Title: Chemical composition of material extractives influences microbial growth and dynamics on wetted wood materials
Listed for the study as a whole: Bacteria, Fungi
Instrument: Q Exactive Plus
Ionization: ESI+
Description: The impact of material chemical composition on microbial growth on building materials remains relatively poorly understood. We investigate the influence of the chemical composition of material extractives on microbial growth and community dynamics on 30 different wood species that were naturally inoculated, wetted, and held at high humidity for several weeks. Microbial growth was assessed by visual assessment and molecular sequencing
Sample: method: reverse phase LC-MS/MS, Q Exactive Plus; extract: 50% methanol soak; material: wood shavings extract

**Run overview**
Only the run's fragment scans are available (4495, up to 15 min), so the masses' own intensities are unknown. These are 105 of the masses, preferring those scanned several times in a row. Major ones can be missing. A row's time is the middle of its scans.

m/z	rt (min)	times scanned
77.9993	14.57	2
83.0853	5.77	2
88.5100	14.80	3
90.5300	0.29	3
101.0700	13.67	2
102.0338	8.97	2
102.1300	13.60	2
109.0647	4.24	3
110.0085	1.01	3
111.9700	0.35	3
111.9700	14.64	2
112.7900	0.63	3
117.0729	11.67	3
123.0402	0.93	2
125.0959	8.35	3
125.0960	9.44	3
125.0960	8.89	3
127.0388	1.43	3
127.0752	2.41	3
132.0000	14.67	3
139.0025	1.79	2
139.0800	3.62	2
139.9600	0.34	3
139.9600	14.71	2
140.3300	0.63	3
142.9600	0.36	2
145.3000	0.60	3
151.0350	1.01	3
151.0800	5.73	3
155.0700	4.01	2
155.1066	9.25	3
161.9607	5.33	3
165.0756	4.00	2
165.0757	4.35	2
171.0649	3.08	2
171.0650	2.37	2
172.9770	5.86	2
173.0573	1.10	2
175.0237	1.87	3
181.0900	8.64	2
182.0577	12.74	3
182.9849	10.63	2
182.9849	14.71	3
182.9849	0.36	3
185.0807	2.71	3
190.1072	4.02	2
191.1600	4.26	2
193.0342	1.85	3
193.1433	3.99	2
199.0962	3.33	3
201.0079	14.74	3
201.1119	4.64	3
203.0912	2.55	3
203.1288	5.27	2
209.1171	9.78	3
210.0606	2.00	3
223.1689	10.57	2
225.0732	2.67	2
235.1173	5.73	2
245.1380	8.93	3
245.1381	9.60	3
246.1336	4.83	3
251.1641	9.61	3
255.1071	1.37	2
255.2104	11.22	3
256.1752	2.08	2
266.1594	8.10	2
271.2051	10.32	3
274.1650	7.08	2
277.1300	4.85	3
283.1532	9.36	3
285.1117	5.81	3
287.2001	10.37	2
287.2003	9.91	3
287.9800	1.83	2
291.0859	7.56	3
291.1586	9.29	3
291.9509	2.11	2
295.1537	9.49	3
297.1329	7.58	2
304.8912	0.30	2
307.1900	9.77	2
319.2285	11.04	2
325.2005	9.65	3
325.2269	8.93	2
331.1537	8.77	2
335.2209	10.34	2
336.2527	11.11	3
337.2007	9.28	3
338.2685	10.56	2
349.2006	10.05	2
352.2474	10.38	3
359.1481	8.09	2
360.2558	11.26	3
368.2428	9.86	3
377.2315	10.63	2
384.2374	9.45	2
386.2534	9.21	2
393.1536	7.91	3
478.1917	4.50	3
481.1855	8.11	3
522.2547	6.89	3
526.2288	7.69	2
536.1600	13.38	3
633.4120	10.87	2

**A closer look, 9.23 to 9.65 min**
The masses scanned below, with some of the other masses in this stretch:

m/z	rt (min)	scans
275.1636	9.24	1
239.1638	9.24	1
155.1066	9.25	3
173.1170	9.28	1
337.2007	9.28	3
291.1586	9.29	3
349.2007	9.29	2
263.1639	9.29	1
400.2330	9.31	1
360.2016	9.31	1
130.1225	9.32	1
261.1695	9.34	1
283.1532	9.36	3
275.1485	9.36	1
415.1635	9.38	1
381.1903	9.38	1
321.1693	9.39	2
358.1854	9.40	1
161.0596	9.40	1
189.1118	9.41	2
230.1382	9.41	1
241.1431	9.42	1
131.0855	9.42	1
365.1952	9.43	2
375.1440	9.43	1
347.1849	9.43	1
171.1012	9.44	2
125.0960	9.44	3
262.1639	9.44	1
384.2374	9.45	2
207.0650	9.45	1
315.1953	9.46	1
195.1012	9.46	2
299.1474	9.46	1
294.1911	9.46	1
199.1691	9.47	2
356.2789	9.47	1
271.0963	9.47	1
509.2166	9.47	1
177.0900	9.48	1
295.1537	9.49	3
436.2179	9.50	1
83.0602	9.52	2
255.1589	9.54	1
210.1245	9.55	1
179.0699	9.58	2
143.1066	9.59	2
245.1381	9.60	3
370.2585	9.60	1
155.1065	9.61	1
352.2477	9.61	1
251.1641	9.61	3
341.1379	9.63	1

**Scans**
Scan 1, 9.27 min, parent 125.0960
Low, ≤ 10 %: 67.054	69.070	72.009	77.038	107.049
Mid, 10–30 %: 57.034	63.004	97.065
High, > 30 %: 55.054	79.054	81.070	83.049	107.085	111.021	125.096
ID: Ion formula C8H13O+; adduct and structure open.
Assigned peaks: m/z 55.054 C4H7+ loss of C4H6O | m/z 57.034 C3H5O+ loss of C5H8 | m/z 67.054 C5H7+ loss of C3H6O | m/z 69.070 C5H9+ loss of C3H4O | m/z 77.038 C6H5+ | m/z 79.054 C6H7+ loss of C2H6O | m/z 81.070 C6H9+ loss of C2H4O | m/z 83.049 C5H7O+ loss of C3H6 | m/z 97.065 C6H9O+ loss of C2H4 | m/z 107.085 C8H11+ loss of H2O | m/z 125.096 C8H13O+ (precursor)

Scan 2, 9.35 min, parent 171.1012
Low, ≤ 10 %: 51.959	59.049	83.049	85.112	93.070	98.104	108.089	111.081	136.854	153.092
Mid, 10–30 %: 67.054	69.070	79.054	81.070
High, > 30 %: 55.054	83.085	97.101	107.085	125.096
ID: Ion formula C9H15O3+; adduct and structure open. Likely class: Lactones.
Assigned peaks: m/z 55.054 C4H7+ | m/z 67.054 C5H7+ | m/z 69.070 C5H9+ | m/z 79.054 C6H7+ loss of C3H8O3 | m/z 81.070 C6H9+ loss of C3H6O3 | m/z 83.049 C5H7O+ loss of C4H8O2 | m/z 83.085 C6H11+ loss of C3H4O3 | m/z 93.070 C7H9+ loss of C2H6O3 | m/z 97.101 C7H13+ loss of C2H2O3 | m/z 107.085 C8H11+ loss of CH2O2 + H2O | m/z 111.081 C7H11O+ loss of C2H4O2 | m/z 125.096 C8H13O+ loss of CH2O2 | m/z 153.092 C9H13O2+ loss of H2O

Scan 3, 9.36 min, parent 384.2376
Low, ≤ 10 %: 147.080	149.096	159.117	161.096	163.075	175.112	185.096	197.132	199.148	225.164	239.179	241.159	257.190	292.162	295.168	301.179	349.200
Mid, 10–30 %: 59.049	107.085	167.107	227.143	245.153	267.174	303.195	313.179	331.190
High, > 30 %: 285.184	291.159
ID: Likely formula C20H30O6 ([M+NH4]+, ion C20H34NO6+).
Assigned peaks: m/z 59.049 C3H7O+ | m/z 107.085 C8H11+ | m/z 147.080 C10H11O+ | m/z 149.096 C10H13O+ | m/z 159.117 C12H15+ | m/z 161.096 C11H13O+ | m/z 163.075 C10H11O2+ | m/z 167.107 C10H15O2+ | m/z 175.112 C12H15O+ | m/z 185.096 C13H13O+ | m/z 197.132 C15H17+ | m/z 199.148 C15H19+ | m/z 225.164 C17H21+ | m/z 239.179 C18H23+ | m/z 241.159 C17H21O+ | m/z 257.190 C18H25O+ | m/z 267.174 C19H23O+ | m/z 285.184 C19H25O2+ | m/z 291.159 C17H23O4+ | m/z 295.168 C20H23O2+ | m/z 301.179 C19H25O3+ | m/z 303.195 C19H27O3+ | m/z 313.179 C20H25O3+ | m/z 331.190 C20H27O4+ loss of 2 H2O + NH3 | m/z 349.200 C20H29O5+ loss of H2O + NH3

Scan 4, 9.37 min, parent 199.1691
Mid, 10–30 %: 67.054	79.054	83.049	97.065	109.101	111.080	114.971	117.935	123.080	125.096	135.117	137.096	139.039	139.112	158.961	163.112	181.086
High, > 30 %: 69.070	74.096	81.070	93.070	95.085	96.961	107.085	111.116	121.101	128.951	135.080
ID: Ion formula C12H23O2+; adduct and structure open.
Assigned peaks: m/z 67.054 C5H7+ | m/z 69.070 C5H9+ | m/z 79.054 C6H7+ | m/z 81.070 C6H9+ | m/z 83.049 C5H7O+ | m/z 93.070 C7H9+ | m/z 95.085 C7H11+ | m/z 97.065 C6H9O+ | m/z 107.085 C8H11+ | m/z 109.101 C8H13+ loss of C4H10O2 | m/z 111.080 C7H11O+ loss of C5H12O | m/z 111.116 C8H15+ loss of C4H8O2 | m/z 121.101 C9H13+ | m/z 125.096 C8H13O+ loss of C4H10O | m/z 135.117 C10H15+ | m/z 137.096 C9H13O+ | m/z 139.112 C9H15O+ loss of C3H8O

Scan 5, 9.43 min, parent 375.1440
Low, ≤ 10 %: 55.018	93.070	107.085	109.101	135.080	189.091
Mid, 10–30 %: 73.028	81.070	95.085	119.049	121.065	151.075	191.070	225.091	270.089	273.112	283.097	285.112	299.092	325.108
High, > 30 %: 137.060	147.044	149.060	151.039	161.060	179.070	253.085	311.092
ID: Ion formula C20H23O7+; adduct and structure open.
Assigned peaks: m/z 55.018 C3H3O+ | m/z 73.028 C3H5O2+ | m/z 81.070 C6H9+ | m/z 93.070 C7H9+ | m/z 95.085 C7H11+ | m/z 107.085 C8H11+ | m/z 109.101 C8H13+ | m/z 119.049 C8H7O+ | m/z 121.065 C8H9O+ | m/z 135.080 C9H11O+ | m/z 137.060 C8H9O2+ | m/z 147.044 C9H7O2+ | m/z 149.060 C9H9O2+ | m/z 151.039 C8H7O3+ | m/z 151.075 C9H11O2+ | m/z 161.060 C10H9O2+ | m/z 179.070 C10H11O3+ | m/z 189.091 C12H13O2+ | m/z 191.070 C11H11O3+ | m/z 225.091 C15H13O2+ | m/z 253.085 C16H13O3+ | m/z 270.089 C16H14O4+• | m/z 273.112 C16H17O4+ | m/z 283.097 C17H15O4+ loss of C3H8O3 | m/z 285.112 C17H17O4+ loss of C3H6O3 | m/z 299.092 C17H15O5+ loss of C3H8O2 | m/z 311.092 C18H15O5+ | m/z 325.108 C19H17O5+
Possible structures for C20H22O7 [M+H]+ (probability): COc1cc(C2Oc3c(OC)cc(C(=O)CCO)cc3C2CO)ccc1O, p=17% | COc1cc(C2Oc3cc(C=CCO)cc(OC)c3OC2CO)ccc1O, p=3% | something else, p=80%

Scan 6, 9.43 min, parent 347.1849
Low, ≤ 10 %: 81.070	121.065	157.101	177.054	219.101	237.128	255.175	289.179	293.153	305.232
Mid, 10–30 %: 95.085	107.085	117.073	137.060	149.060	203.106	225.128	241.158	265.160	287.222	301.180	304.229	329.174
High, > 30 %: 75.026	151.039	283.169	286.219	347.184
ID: Ion formula C20H27O5+; adduct and structure open.

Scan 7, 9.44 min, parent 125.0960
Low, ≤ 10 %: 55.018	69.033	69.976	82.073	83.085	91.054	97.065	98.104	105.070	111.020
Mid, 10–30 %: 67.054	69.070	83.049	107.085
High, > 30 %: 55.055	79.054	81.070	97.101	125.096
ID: Ion formula C8H13O+; adduct and structure open.
Assigned peaks: m/z 55.018 C3H3O+ loss of C5H10 | m/z 55.055 C4H7+ loss of C4H6O | m/z 67.054 C5H7+ loss of C3H6O | m/z 69.033 C4H5O+ loss of C4H8 | m/z 69.070 C5H9+ loss of C3H4O | m/z 79.054 C6H7+ loss of C2H6O | m/z 81.070 C6H9+ loss of C2H4O | m/z 83.049 C5H7O+ loss of C3H6 | m/z 83.085 C6H11+ loss of C2H2O | m/z 91.054 C7H7+ | m/z 97.065 C6H9O+ loss of C2H4 | m/z 97.101 C7H13+ loss of CO | m/z 107.085 C8H11+ loss of H2O | m/z 125.096 C8H13O+ (precursor)

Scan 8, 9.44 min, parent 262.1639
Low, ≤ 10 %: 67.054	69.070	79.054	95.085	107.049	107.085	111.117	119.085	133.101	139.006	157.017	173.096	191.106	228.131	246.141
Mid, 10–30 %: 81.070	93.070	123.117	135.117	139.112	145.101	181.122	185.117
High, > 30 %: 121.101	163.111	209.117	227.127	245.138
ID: Likely formula C12H20O5 ([M+NH4]+, ion C12H24NO5+).
Assigned peaks: m/z 67.054 C5H7+ | m/z 69.070 C5H9+ | m/z 79.054 C6H7+ | m/z 81.070 C6H9+ | m/z 93.070 C7H9+ | m/z 95.085 C7H11+ | m/z 107.049 C7H7O+ | m/z 107.085 C8H11+ | m/z 111.117 C8H15+ | m/z 119.085 C9H11+ | m/z 121.101 C9H13+ | m/z 123.117 C9H15+ | m/z 133.101 C10H13+ | m/z 135.117 C10H15+ | m/z 139.112 C9H15O+ | m/z 145.101 C11H13+ | m/z 163.111 C11H15O+ | m/z 173.096 C12H13O+ | m/z 181.122 C11H17O2+ | m/z 185.117 C10H17O3+ loss of C2H7NO2 | m/z 191.106 C12H15O2+ | m/z 209.117 C12H17O3+ loss of 2 H2O + NH3 | m/z 227.127 C12H19O4+ loss of H2O + NH3 | m/z 245.138 C12H21O5+ loss of NH3

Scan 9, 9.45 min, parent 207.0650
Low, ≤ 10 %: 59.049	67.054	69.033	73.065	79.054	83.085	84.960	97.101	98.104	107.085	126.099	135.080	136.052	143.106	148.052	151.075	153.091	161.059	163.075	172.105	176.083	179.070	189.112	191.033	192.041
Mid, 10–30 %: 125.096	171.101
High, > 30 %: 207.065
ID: Tentative composition C11H11O4+.

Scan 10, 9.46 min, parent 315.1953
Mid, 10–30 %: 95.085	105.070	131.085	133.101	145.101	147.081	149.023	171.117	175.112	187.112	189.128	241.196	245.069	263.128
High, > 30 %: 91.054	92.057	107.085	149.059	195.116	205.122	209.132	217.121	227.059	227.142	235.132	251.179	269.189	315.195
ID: Ion formula C20H27O3+; adduct and structure open.
Assigned peaks: m/z 91.054 C7H7+ | m/z 95.085 C7H11+ | m/z 105.070 C8H9+ | m/z 107.085 C8H11+ | m/z 131.085 C10H11+ | m/z 133.101 C10H13+ | m/z 145.101 C11H13+ | m/z 147.081 C10H11O+ | m/z 149.023 C8H5O3+ | m/z 149.059 C9H9O2+ | m/z 171.117 C13H15+ | m/z 175.112 C12H15O+ | m/z 187.112 C13H15O+ | m/z 189.128 C13H17O+ | m/z 195.116 C15H15+ | m/z 205.122 C13H17O2+ | m/z 209.132 C16H17+ | m/z 227.142 C16H19O+ loss of C4H8O2 | m/z 235.132 C14H19O3+ loss of C6H8 | m/z 241.196 C18H25+ loss of C2H2O3 | m/z 251.179 C19H23+ loss of CH2O2 + H2O | m/z 269.189 C19H25O+ loss of CH2O2 | m/z 315.195 C20H27O3+ (precursor)

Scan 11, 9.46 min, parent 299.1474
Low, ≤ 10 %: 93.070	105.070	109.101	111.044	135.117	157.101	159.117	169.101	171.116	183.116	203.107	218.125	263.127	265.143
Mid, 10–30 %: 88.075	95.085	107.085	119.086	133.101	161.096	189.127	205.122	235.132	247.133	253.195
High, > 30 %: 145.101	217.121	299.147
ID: Tentatively the lipid MG 10:1;O2 (C13H24O6, [M+Na]+). This ion alone may not settle the call.
Assigned peaks: m/z 93.070 C7H9+ | m/z 95.085 C7H11+ | m/z 105.070 C8H9+ | m/z 107.085 C8H11+ | m/z 109.101 C8H13+ | m/z 111.044 C6H7O2+ | m/z 119.086 C9H11+ | m/z 133.101 C10H13+ | m/z 135.117 C10H15+ | m/z 145.101 C11H13+ | m/z 157.101 C12H13+ | m/z 159.117 C12H15+ | m/z 161.096 C11H13O+ | m/z 203.107 C13H15O2+ | m/z 205.122 C13H17O2+ | m/z 299.147 C13H24NaO6+ (precursor)

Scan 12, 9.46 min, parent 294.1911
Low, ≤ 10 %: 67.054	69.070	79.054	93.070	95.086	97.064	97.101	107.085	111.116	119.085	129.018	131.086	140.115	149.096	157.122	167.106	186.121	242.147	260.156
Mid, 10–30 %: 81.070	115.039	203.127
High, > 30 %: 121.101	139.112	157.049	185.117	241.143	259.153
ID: Elutes with scan 11, and the two masses fit one molecule, C13H24O6, as [M+Na]+ there and [M+NH4]+ here. Likely the lipid MG 10:1;O2 (C13H24O6, [M+NH4]+).
Assigned peaks: m/z 81.070 C6H9+ | m/z 93.070 C7H9+ | m/z 95.086 C7H11+ | m/z 115.039 C5H7O3+ | m/z 121.101 C9H13+ | m/z 129.018 C5H5O4+ | m/z 131.086 C10H11+ | m/z 139.112 C9H15O+ | m/z 149.096 C10H13O+ | m/z 157.049 C7H9O4+ | m/z 185.117 C10H17O3+ | m/z 203.127 C10H19O4+ loss of C3H9NO2 | m/z 241.143 C13H21O4+ loss of 2 H2O + NH3 | m/z 259.153 C13H23O5+ loss of H2O + NH3

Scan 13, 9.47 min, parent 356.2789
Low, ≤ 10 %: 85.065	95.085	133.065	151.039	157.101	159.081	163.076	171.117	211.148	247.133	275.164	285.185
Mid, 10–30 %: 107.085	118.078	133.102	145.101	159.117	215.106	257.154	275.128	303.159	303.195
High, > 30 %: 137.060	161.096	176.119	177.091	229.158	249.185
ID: Tentative composition C20H38NO4+.
Assigned peaks: m/z 85.065 C5H9O+ | m/z 95.085 C7H11+ | m/z 107.085 C8H11+ | m/z 118.078 C9H10+• | m/z 133.065 C9H9O+ | m/z 133.102 C10H13+ | m/z 137.060 C8H9O2+ | m/z 145.101 C11H13+ | m/z 151.039 C8H7O3+ | m/z 157.101 C12H13+ | m/z 159.081 C11H11O+ | m/z 159.117 C12H15+ | m/z 161.096 C11H13O+ | m/z 163.076 C10H11O2+ | m/z 171.117 C13H15+ | m/z 176.119 C12H16O+• | m/z 177.091 C11H13O2+

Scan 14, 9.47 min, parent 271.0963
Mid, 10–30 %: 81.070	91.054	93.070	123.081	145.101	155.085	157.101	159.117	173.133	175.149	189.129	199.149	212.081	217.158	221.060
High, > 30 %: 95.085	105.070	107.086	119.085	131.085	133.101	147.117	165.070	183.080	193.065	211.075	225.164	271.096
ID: Ion formula C16H15O4+; adduct and structure open.
Assigned peaks: m/z 81.070 C6H9+ | m/z 91.054 C7H7+ | m/z 93.070 C7H9+ | m/z 105.070 C8H9+ | m/z 107.086 C8H11+ | m/z 119.085 C9H11+ | m/z 123.081 C8H11O+ | m/z 131.085 C10H11+ | m/z 155.085 C12H11+ | m/z 157.101 C12H13+ | m/z 165.070 C13H9+ | m/z 183.080 C13H11O+ loss of C3H4O3 | m/z 193.065 C14H9O+ loss of C2H6O3 | m/z 211.075 C14H11O2+ loss of C2H4O2 | m/z 221.060 C15H9O2+ | m/z 271.096 C16H15O4+ (precursor)

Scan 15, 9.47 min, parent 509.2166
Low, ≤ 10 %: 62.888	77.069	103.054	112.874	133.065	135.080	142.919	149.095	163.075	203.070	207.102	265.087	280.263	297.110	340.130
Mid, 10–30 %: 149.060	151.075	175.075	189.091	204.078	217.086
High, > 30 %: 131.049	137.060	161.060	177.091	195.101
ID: Tentative composition C29H33O8+.
Assigned peaks: m/z 103.054 C8H7+ | m/z 131.049 C9H7O+ | m/z 133.065 C9H9O+ | m/z 135.080 C9H11O+ | m/z 137.060 C8H9O2+ | m/z 149.060 C9H9O2+ | m/z 149.095 C10H13O+ | m/z 151.075 C9H11O2+ | m/z 161.060 C10H9O2+ | m/z 163.075 C10H11O2+ | m/z 175.075 C11H11O2+ | m/z 177.091 C11H13O2+ | m/z 189.091 C12H13O2+ | m/z 195.101 C11H15O3+ | m/z 203.070 C12H11O3+ | m/z 204.078 C12H12O3+• | m/z 207.102 C12H15O3+ | m/z 217.086 C13H13O3+

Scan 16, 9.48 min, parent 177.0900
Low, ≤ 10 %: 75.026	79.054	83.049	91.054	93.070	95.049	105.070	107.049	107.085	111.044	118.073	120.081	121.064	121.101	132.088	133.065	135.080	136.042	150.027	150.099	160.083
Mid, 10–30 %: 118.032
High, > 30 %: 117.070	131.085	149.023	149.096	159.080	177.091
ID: Likely formula C11H12O2 ([M+H]+, ion C11H13O2+).
Assigned peaks: m/z 79.054 C6H7+ loss of C5H6O2 | m/z 83.049 C5H7O+ loss of C6H6O | m/z 91.054 C7H7+ loss of C4H6O2 | m/z 93.070 C7H9+ loss of C4H4O2 | m/z 95.049 C6H7O+ loss of C5H6O | m/z 105.070 C8H9+ loss of C3H4O2 | m/z 107.049 C7H7O+ loss of C4H6O | m/z 107.085 C8H11+ loss of C3H2O2 | m/z 111.044 C6H7O2+ loss of C5H6 | m/z 117.070 C9H9+ loss of C2H4O2 | m/z 121.064 C8H9O+ loss of C3H4O | m/z 121.101 C9H13+ loss of C2O2 | m/z 131.085 C10H11+ loss of CH2O2 | m/z 133.065 C9H9O+ loss of C2H4O | m/z 135.080 C9H11O+ loss of C2H2O | m/z 149.096 C10H13O+ loss of CO | m/z 159.080 C11H11O+ loss of H2O | m/z 177.091 C11H13O2+ (precursor)

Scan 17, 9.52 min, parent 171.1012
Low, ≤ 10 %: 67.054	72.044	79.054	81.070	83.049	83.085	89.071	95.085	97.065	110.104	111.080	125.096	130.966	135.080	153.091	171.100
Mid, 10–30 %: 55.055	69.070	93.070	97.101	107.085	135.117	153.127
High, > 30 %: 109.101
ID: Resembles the [M+H]+ spectrum of 6-[(2Z)-pent-2-en-1-yl]oxan-2-one (CCC=CCC1CCCC(=O)O1, m/z 169.1223); the precursor differs by +O -CH2. (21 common, 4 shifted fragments) Formula C9H14O3, [M+H]+. Treat the relationship as a lead only.
Assigned peaks: m/z 55.055 C4H7+ | m/z 67.054 C5H7+ | m/z 69.070 C5H9+ | m/z 79.054 C6H7+ loss of C3H8O3 | m/z 81.070 C6H9+ loss of C3H6O3 | m/z 83.049 C5H7O+ loss of C4H8O2 | m/z 83.085 C6H11+ loss of C3H4O3 | m/z 93.070 C7H9+ loss of C2H6O3 | m/z 95.085 C7H11+ loss of C2H4O3 | m/z 97.065 C6H9O+ loss of C3H6O2 | m/z 97.101 C7H13+ loss of C2H2O3 | m/z 107.085 C8H11+ loss of CH2O2 + H2O | m/z 109.101 C8H13+ loss of CH2O3 | m/z 111.080 C7H11O+ loss of C2H4O2 | m/z 125.096 C8H13O+ loss of CH2O2 | m/z 135.080 C9H11O+ loss of 2 H2O | m/z 153.091 C9H13O2+ loss of H2O | m/z 171.100 C9H15O3+ (precursor)

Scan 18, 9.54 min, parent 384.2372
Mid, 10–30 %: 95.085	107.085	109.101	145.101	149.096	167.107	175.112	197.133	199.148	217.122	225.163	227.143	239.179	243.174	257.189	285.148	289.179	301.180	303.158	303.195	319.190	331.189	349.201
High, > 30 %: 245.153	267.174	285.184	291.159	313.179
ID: Likely formula C20H30O6 ([M+NH4]+, ion C20H34NO6+).
Assigned peaks: m/z 95.085 C7H11+ | m/z 107.085 C8H11+ | m/z 109.101 C8H13+ | m/z 145.101 C11H13+ | m/z 149.096 C10H13O+ | m/z 167.107 C10H15O2+ | m/z 175.112 C12H15O+ | m/z 197.133 C15H17+ | m/z 199.148 C15H19+ | m/z 225.163 C17H21+ | m/z 239.179 C18H23+ | m/z 243.174 C17H23O+ | m/z 257.189 C18H25O+ | m/z 267.174 C19H23O+ | m/z 285.148 C18H21O3+ | m/z 285.184 C19H25O2+ | m/z 289.179 C18H25O3+ | m/z 291.159 C17H23O4+ | m/z 301.180 C19H25O3+ | m/z 303.158 C18H23O4+ | m/z 303.195 C19H27O3+ | m/z 313.179 C20H25O3+ | m/z 319.190 C19H27O4+ | m/z 331.189 C20H27O4+ loss of 2 H2O + NH3 | m/z 349.201 C20H29O5+ loss of H2O + NH3

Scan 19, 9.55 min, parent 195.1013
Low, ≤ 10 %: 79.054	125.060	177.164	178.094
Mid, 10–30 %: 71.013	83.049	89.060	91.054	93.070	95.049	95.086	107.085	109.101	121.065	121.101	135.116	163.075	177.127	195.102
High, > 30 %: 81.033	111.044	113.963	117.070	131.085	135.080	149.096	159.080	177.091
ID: Likely formula C11H14O3 ([M+H]+, ion C11H15O3+).
Assigned peaks: m/z 71.013 C3H3O2+ | m/z 79.054 C6H7+ | m/z 81.033 C5H5O+ | m/z 83.049 C5H7O+ | m/z 91.054 C7H7+ | m/z 93.070 C7H9+ | m/z 95.049 C6H7O+ | m/z 95.086 C7H11+ | m/z 107.085 C8H11+ loss of C3H4O3 | m/z 109.101 C8H13+ loss of C3H2O3 | m/z 111.044 C6H7O2+ loss of C5H8O | m/z 117.070 C9H9+ loss of C2H6O3 | m/z 121.065 C8H9O+ loss of C3H6O2 | m/z 121.101 C9H13+ loss of C2H2O3 | m/z 125.060 C7H9O2+ loss of C4H6O | m/z 131.085 C10H11+ loss of CH2O2 + H2O | m/z 135.080 C9H11O+ loss of C2H4O2 | m/z 149.096 C10H13O+ loss of CH2O2 | m/z 159.080 C11H11O+ loss of 2 H2O | m/z 163.075 C10H11O2+ loss of CH4O | m/z 177.091 C11H13O2+ loss of H2O | m/z 195.102 C11H15O3+ (precursor)

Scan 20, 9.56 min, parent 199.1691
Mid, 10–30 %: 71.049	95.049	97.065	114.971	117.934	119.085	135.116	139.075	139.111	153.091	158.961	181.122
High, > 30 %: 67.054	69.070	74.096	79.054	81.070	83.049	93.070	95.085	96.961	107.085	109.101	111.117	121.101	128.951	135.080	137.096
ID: Likely formula C12H22O2 ([M+H]+, ion C12H23O2+).
Assigned peaks: m/z 67.054 C5H7+ | m/z 69.070 C5H9+ | m/z 71.049 C4H7O+ | m/z 79.054 C6H7+ | m/z 81.070 C6H9+ | m/z 83.049 C5H7O+ | m/z 93.070 C7H9+ | m/z 95.049 C6H7O+ | m/z 95.085 C7H11+ | m/z 97.065 C6H9O+ | m/z 107.085 C8H11+ | m/z 109.101 C8H13+ loss of C4H10O2 | m/z 111.117 C8H15+ loss of C4H8O2 | m/z 119.085 C9H11+ | m/z 121.101 C9H13+ | m/z 135.116 C10H15+ | m/z 137.096 C9H13O+ | m/z 139.111 C9H15O+ loss of C3H8O
Possible structures for C12H22O2 [M+H]+ (probability): Allyl nonanoate, C=CCOC(=O)CCCCCCCC, p=12% | 2-Octenyl butyrate, CCCCCC=CCOC(=O)CCC, p=3% | 5-Dodecanolide, CCCCCCCC1CCCC(=O)O1, p=3% | something else, p=82%

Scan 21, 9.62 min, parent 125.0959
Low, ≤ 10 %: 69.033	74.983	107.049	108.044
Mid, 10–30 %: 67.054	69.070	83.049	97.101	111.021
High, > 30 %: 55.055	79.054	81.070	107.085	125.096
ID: Ion formula C8H13O+; adduct and structure open.
Assigned peaks: m/z 55.055 C4H7+ loss of C4H6O | m/z 67.054 C5H7+ loss of C3H6O | m/z 69.033 C4H5O+ loss of C4H8 | m/z 69.070 C5H9+ loss of C3H4O | m/z 79.054 C6H7+ loss of C2H6O | m/z 81.070 C6H9+ loss of C2H4O | m/z 83.049 C5H7O+ loss of C3H6 | m/z 97.101 C7H13+ loss of CO | m/z 107.085 C8H11+ loss of H2O | m/z 125.096 C8H13O+ (precursor)

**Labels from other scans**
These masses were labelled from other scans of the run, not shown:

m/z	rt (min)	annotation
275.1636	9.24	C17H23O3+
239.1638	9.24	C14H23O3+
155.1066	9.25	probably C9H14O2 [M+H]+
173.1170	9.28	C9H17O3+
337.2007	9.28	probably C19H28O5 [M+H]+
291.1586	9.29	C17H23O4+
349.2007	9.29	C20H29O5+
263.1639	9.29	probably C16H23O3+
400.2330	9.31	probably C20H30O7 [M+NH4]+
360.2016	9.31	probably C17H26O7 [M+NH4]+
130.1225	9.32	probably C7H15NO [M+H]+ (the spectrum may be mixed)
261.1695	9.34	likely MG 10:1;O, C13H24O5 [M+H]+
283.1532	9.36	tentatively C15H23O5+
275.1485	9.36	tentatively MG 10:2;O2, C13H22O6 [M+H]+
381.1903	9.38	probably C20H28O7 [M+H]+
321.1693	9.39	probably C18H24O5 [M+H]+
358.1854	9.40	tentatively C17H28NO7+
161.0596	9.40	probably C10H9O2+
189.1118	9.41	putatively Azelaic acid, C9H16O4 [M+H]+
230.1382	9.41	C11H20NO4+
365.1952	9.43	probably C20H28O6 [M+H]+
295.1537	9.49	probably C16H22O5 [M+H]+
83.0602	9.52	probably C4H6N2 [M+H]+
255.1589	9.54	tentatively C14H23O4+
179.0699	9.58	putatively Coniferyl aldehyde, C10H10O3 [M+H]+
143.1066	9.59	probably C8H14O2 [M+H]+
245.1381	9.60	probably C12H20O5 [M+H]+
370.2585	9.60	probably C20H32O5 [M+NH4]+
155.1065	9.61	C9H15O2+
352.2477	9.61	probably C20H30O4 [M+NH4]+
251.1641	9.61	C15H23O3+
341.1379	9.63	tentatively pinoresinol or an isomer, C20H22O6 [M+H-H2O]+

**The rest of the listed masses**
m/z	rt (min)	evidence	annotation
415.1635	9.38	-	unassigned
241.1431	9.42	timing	probably [M+H-2H2O]+ of the molecule that gives 294.1911 (likely MG 10:1;O2)
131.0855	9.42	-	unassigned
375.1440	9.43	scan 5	C20H23O7+
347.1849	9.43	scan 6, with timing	probably [M+H-H2O]+ of the molecule that gives 365.1952 (C20H28O6)
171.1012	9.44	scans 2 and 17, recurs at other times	probably C9H14O3 [M+H]+ (perhaps background, or a peak's tail)
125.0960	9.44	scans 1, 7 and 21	C8H13O+
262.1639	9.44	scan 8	probably C12H20O5 [M+NH4]+
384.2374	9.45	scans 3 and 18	probably C20H30O6 [M+NH4]+
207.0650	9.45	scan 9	tentatively C11H11O4+
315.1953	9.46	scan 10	C20H27O3+
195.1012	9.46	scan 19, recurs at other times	probably C11H14O3 [M+H]+ (perhaps background, or a peak's tail)
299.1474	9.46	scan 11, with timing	probably [M+Na]+ of the molecule that gives 294.1911 (likely MG 10:1;O2)
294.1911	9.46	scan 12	likely MG 10:1;O2, C13H24O6 [M+NH4]+
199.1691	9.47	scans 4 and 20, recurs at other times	probably C12H22O2 [M+H]+ (perhaps background, or a peak's tail)
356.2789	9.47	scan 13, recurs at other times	tentatively C20H38NO4+ (perhaps background, or a peak's tail)
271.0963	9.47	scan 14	C16H15O4+
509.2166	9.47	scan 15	tentatively C29H33O8+
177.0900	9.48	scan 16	probably C11H12O2 [M+H]+
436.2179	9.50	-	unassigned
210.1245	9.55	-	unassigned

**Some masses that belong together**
- At 9.43 min, 2 masses probably come from one molecule, C20H28O6: 365.1952 [M+H]+ and 347.1849 [M+H-H2O]+.
- At 9.46 min, 3 masses probably come from one molecule, likely MG 10:1;O2 (C13H24O6): 294.1911 [M+NH4]+, 299.1474 [M+Na]+ and 241.1431 [M+H-2H2O]+.